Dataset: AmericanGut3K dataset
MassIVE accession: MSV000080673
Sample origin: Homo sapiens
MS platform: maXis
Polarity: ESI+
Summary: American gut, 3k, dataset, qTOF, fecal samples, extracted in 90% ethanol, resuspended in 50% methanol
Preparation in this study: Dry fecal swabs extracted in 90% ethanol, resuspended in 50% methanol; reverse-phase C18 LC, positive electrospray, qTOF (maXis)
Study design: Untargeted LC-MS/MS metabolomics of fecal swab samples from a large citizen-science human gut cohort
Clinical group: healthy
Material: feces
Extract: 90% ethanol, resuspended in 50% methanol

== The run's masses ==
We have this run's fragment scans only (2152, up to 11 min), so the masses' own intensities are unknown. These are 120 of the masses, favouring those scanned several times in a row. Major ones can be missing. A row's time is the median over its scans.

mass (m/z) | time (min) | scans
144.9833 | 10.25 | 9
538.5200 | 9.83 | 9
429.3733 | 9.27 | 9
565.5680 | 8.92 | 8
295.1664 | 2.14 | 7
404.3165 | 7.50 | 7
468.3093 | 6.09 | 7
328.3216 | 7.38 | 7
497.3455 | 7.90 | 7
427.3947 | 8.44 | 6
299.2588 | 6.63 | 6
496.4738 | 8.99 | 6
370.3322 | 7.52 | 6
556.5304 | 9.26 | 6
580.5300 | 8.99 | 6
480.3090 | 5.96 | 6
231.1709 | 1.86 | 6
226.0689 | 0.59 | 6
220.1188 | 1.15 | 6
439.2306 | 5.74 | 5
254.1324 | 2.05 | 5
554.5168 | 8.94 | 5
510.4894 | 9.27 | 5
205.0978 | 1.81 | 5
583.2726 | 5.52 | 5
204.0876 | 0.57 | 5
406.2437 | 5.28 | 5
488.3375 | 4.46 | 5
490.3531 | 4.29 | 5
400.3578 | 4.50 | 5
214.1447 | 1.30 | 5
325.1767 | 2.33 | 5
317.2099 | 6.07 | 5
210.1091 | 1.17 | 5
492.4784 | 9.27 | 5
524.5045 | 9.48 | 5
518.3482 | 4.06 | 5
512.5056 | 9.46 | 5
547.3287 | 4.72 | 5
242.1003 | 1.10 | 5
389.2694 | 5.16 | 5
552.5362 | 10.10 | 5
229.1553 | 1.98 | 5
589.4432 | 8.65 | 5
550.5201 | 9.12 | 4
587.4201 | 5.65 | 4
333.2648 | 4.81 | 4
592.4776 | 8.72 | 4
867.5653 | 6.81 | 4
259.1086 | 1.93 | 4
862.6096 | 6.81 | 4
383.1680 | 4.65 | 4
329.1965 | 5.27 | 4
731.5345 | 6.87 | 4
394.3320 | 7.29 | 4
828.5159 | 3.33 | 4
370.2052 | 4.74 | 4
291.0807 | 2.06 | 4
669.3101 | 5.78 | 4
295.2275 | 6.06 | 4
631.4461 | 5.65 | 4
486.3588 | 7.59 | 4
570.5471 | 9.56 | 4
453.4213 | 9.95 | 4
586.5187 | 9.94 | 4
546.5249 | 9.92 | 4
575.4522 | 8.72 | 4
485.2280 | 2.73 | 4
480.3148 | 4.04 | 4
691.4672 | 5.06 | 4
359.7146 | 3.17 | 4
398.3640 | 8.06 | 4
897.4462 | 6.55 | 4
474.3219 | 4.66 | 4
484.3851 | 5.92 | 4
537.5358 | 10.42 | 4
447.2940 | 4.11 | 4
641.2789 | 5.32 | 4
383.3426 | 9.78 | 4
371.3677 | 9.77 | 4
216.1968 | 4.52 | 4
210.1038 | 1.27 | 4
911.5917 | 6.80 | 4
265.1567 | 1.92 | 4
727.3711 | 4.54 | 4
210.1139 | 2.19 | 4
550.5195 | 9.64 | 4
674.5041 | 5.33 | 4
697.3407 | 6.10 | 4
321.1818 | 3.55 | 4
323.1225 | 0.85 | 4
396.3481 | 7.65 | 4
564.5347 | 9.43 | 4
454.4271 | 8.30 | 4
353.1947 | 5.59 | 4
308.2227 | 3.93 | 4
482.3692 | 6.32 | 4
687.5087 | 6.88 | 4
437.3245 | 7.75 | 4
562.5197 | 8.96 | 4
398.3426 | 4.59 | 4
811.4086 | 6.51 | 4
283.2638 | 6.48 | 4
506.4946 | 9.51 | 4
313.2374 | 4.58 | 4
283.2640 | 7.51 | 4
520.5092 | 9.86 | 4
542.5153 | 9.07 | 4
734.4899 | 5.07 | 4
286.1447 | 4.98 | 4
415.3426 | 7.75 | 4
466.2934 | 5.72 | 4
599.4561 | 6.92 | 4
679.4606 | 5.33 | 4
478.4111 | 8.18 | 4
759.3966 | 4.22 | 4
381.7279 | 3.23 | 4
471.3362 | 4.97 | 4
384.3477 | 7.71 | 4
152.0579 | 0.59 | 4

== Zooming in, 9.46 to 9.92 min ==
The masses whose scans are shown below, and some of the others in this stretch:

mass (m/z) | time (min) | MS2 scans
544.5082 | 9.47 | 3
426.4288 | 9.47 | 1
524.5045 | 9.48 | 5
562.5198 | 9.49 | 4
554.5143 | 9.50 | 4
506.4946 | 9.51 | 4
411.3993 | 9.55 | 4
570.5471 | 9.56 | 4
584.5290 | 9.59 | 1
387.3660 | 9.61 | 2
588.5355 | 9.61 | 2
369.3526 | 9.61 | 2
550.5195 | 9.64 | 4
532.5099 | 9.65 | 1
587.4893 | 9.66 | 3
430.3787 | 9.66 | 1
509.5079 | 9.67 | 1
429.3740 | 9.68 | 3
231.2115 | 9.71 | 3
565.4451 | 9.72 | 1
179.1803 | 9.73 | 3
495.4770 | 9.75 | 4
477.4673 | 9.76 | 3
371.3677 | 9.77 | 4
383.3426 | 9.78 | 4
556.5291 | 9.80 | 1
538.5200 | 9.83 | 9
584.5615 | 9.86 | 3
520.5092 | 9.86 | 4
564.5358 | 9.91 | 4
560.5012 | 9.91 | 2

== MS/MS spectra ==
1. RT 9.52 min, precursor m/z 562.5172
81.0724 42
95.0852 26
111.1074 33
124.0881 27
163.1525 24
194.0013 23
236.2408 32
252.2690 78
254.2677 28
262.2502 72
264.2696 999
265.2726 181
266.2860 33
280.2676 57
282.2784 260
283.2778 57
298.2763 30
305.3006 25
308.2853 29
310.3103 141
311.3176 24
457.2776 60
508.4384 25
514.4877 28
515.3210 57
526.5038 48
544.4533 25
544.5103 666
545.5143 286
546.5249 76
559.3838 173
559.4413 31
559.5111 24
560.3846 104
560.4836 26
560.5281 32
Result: C36H68NO3+; most likely C36H67NO3 as [M+H]+. No structure assigned. (p = 0.97)

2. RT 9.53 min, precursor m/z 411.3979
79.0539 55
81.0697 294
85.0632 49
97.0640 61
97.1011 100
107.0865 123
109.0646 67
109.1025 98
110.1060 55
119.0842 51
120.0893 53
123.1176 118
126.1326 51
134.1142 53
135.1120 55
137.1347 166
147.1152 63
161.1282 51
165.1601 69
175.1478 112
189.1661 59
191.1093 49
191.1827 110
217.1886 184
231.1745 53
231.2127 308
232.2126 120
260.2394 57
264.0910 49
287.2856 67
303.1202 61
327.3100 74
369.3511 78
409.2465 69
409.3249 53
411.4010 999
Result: Fragments: 123.1176 C9H15+, 107.0865 C8H11+, 97.1011 C7H13+, 81.0697 C6H9+. Tentative composition C30H51+.

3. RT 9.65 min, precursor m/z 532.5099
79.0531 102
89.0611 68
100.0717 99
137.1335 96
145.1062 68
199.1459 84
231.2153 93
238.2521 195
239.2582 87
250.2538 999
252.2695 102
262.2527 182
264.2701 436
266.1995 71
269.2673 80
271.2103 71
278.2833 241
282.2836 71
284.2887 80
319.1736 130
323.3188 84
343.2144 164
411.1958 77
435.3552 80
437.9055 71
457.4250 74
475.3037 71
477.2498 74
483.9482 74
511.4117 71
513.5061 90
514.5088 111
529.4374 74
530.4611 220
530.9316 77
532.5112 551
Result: Assigned ions: 264.2701 C18H34N+, 250.2538 C17H32N+. Tentative composition C35H66NO2+. (p = 0.90)

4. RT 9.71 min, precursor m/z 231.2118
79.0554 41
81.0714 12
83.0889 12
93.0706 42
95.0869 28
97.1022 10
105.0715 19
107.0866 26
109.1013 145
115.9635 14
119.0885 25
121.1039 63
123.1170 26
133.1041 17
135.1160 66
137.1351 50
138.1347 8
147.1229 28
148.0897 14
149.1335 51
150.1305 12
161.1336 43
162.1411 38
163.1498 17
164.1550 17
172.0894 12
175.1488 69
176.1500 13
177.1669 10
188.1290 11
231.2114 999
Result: Composition C17H27+; not identified further. This scan alone may not settle the call. (p = 0.92)

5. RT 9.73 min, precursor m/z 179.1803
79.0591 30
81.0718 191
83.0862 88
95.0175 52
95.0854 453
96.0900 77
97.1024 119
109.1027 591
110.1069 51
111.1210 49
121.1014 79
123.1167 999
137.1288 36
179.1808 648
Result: Composition C13H23+; not identified further. This scan alone may not settle the call. (p = 0.98)

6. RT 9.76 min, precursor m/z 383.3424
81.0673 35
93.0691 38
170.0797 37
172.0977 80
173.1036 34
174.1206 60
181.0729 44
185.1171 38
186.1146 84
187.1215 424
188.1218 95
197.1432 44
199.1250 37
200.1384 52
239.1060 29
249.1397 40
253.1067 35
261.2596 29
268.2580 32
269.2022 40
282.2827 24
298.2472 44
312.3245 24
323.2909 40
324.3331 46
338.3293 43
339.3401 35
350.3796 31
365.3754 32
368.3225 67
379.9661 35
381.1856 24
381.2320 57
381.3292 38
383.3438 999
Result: Tentative composition C26H43N2+. This scan alone may not settle the call.

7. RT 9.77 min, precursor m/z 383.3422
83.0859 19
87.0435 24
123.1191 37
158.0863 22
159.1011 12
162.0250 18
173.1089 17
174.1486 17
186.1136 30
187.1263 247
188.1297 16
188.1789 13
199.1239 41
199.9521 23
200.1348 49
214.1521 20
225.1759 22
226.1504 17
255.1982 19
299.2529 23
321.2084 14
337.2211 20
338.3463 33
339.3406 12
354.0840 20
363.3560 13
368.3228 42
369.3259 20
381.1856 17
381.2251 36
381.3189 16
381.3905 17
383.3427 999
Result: Tentative composition C26H43N2+. This scan alone may not settle the call.

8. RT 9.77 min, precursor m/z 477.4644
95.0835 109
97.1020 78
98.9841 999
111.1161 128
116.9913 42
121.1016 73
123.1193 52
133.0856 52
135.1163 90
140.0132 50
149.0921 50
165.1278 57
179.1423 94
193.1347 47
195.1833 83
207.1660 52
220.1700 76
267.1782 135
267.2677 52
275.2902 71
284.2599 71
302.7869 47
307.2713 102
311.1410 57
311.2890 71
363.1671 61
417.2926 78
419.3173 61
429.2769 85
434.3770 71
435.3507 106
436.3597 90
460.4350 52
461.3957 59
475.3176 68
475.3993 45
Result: Fragments with one fitting formula: 121.1016 C9H13+, 97.1020 C7H13+.

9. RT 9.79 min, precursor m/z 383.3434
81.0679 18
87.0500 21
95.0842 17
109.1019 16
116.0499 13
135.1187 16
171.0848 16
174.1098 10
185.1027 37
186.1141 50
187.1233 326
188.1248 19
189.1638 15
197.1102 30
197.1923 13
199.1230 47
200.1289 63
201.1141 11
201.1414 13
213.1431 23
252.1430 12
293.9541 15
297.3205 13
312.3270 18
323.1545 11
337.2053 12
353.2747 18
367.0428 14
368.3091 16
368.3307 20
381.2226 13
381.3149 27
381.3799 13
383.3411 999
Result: Candidate ion formulas, none certain: C26H43N2+ 0.17.

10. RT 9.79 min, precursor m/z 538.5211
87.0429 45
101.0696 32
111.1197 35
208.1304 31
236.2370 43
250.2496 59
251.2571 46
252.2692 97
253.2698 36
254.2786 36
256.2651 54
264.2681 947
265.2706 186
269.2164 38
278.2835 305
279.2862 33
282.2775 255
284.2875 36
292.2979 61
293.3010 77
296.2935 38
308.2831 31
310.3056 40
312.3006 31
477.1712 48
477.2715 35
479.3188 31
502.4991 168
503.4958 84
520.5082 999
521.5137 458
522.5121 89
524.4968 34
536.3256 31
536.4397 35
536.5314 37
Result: Composition C34H68NO3+; not identified further. This scan alone may not settle the call.

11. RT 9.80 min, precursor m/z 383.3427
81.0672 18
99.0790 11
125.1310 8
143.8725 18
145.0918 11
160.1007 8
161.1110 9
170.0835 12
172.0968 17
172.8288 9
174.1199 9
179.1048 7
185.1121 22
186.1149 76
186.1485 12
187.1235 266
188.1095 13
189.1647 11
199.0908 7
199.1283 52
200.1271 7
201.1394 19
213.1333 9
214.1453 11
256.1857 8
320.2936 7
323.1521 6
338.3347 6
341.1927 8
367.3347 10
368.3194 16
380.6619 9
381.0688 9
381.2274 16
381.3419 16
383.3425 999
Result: Assigned ions: 201.1394 C13H17N2+, 187.1235 C12H15N2+. Composition C26H43N2+; not identified further. (p = 0.91)

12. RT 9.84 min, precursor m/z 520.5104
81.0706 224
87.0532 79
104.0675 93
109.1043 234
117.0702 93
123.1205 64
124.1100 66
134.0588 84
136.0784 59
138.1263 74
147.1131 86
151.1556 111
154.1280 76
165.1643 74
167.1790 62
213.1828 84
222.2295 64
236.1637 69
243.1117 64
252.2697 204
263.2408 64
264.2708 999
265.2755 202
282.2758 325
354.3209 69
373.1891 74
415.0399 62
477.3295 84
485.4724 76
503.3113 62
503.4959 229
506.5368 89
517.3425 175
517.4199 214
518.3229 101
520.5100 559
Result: Fragments: 264.2708 C18H34N+, 81.0706 C6H9+. Composition C34H66NO2+; not identified further.

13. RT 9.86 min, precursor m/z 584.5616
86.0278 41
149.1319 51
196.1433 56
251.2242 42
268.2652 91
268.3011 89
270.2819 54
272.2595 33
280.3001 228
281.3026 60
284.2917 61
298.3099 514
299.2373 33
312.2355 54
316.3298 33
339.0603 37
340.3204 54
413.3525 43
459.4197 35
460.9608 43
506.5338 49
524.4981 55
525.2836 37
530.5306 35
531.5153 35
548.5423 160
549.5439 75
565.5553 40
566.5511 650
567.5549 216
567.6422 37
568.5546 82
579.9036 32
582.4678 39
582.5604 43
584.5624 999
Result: Likely the lipid Cer 36:0;O3 (C36H73NO4, [M+H]+). This scan alone may not settle the call. (p = 0.86)

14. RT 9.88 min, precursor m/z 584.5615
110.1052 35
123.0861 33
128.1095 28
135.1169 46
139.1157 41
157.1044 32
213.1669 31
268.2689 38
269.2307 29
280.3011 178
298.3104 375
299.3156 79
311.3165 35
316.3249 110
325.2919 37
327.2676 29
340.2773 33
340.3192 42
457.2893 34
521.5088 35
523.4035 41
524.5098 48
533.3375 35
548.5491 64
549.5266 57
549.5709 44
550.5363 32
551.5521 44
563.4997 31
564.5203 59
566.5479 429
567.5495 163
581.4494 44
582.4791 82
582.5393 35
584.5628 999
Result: Fragments: 549.5266 C36H69O3+, 298.3104 C19H40NO+, 280.3011 C19H38N+, 135.1169 C10H15+. Composition C36H74NO4+; not identified further.

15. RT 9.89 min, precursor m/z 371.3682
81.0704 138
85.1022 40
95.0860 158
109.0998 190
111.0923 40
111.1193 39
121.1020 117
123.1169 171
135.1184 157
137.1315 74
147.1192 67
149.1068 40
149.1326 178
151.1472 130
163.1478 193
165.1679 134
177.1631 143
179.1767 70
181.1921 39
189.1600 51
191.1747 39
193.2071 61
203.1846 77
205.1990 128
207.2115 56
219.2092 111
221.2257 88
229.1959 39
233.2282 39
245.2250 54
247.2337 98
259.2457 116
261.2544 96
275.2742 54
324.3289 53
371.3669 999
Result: Tentative composition C27H47+. This scan alone may not settle the call.

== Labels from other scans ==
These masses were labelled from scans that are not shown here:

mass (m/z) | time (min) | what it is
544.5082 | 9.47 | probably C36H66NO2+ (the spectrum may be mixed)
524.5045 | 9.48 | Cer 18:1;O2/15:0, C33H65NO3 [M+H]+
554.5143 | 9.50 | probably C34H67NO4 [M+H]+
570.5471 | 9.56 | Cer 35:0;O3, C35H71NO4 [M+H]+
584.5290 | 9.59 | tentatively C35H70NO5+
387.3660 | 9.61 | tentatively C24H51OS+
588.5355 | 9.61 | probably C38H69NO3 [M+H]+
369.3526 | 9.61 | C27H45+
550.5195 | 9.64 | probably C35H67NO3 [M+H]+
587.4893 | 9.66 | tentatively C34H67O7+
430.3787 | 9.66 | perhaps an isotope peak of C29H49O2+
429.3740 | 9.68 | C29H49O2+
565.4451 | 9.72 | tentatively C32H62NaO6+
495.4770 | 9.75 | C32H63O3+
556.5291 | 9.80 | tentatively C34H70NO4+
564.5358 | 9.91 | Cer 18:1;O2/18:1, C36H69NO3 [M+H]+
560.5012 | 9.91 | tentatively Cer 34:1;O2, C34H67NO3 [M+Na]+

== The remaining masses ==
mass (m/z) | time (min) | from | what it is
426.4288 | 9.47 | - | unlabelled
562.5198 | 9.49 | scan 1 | probably C36H67NO3 [M+H]+
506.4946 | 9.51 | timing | probably [M+H-H2O]+ of the molecule that gives 524.5045 (Cer 18:1;O2/15:0)
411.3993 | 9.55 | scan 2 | tentatively C30H51+
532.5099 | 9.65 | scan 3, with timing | probably [M+H-H2O]+ of the molecule that gives 550.5195 (C35H67NO3)
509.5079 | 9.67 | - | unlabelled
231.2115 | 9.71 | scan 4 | probably C17H27+
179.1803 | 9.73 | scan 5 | probably C13H23+
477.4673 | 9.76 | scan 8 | unlabelled
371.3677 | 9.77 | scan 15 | tentatively C27H47+
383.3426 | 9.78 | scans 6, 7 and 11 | tentatively C26H43N2+
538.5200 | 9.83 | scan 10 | probably C34H68NO3+
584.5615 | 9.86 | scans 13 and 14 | likely Cer 36:0;O3, C36H73NO4 [M+H]+
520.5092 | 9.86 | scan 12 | probably C34H66NO2+

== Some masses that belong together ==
- At 9.48 min, 2 masses probably come from one molecule, Cer 18:1;O2/15:0 (C33H65NO3): 524.5045 [M+H]+ and 506.4946 [M+H-H2O]+.
- At 9.64 min, 2 masses probably come from one molecule, C35H67NO3: 550.5195 [M+H]+ and 532.5099 [M+H-H2O]+.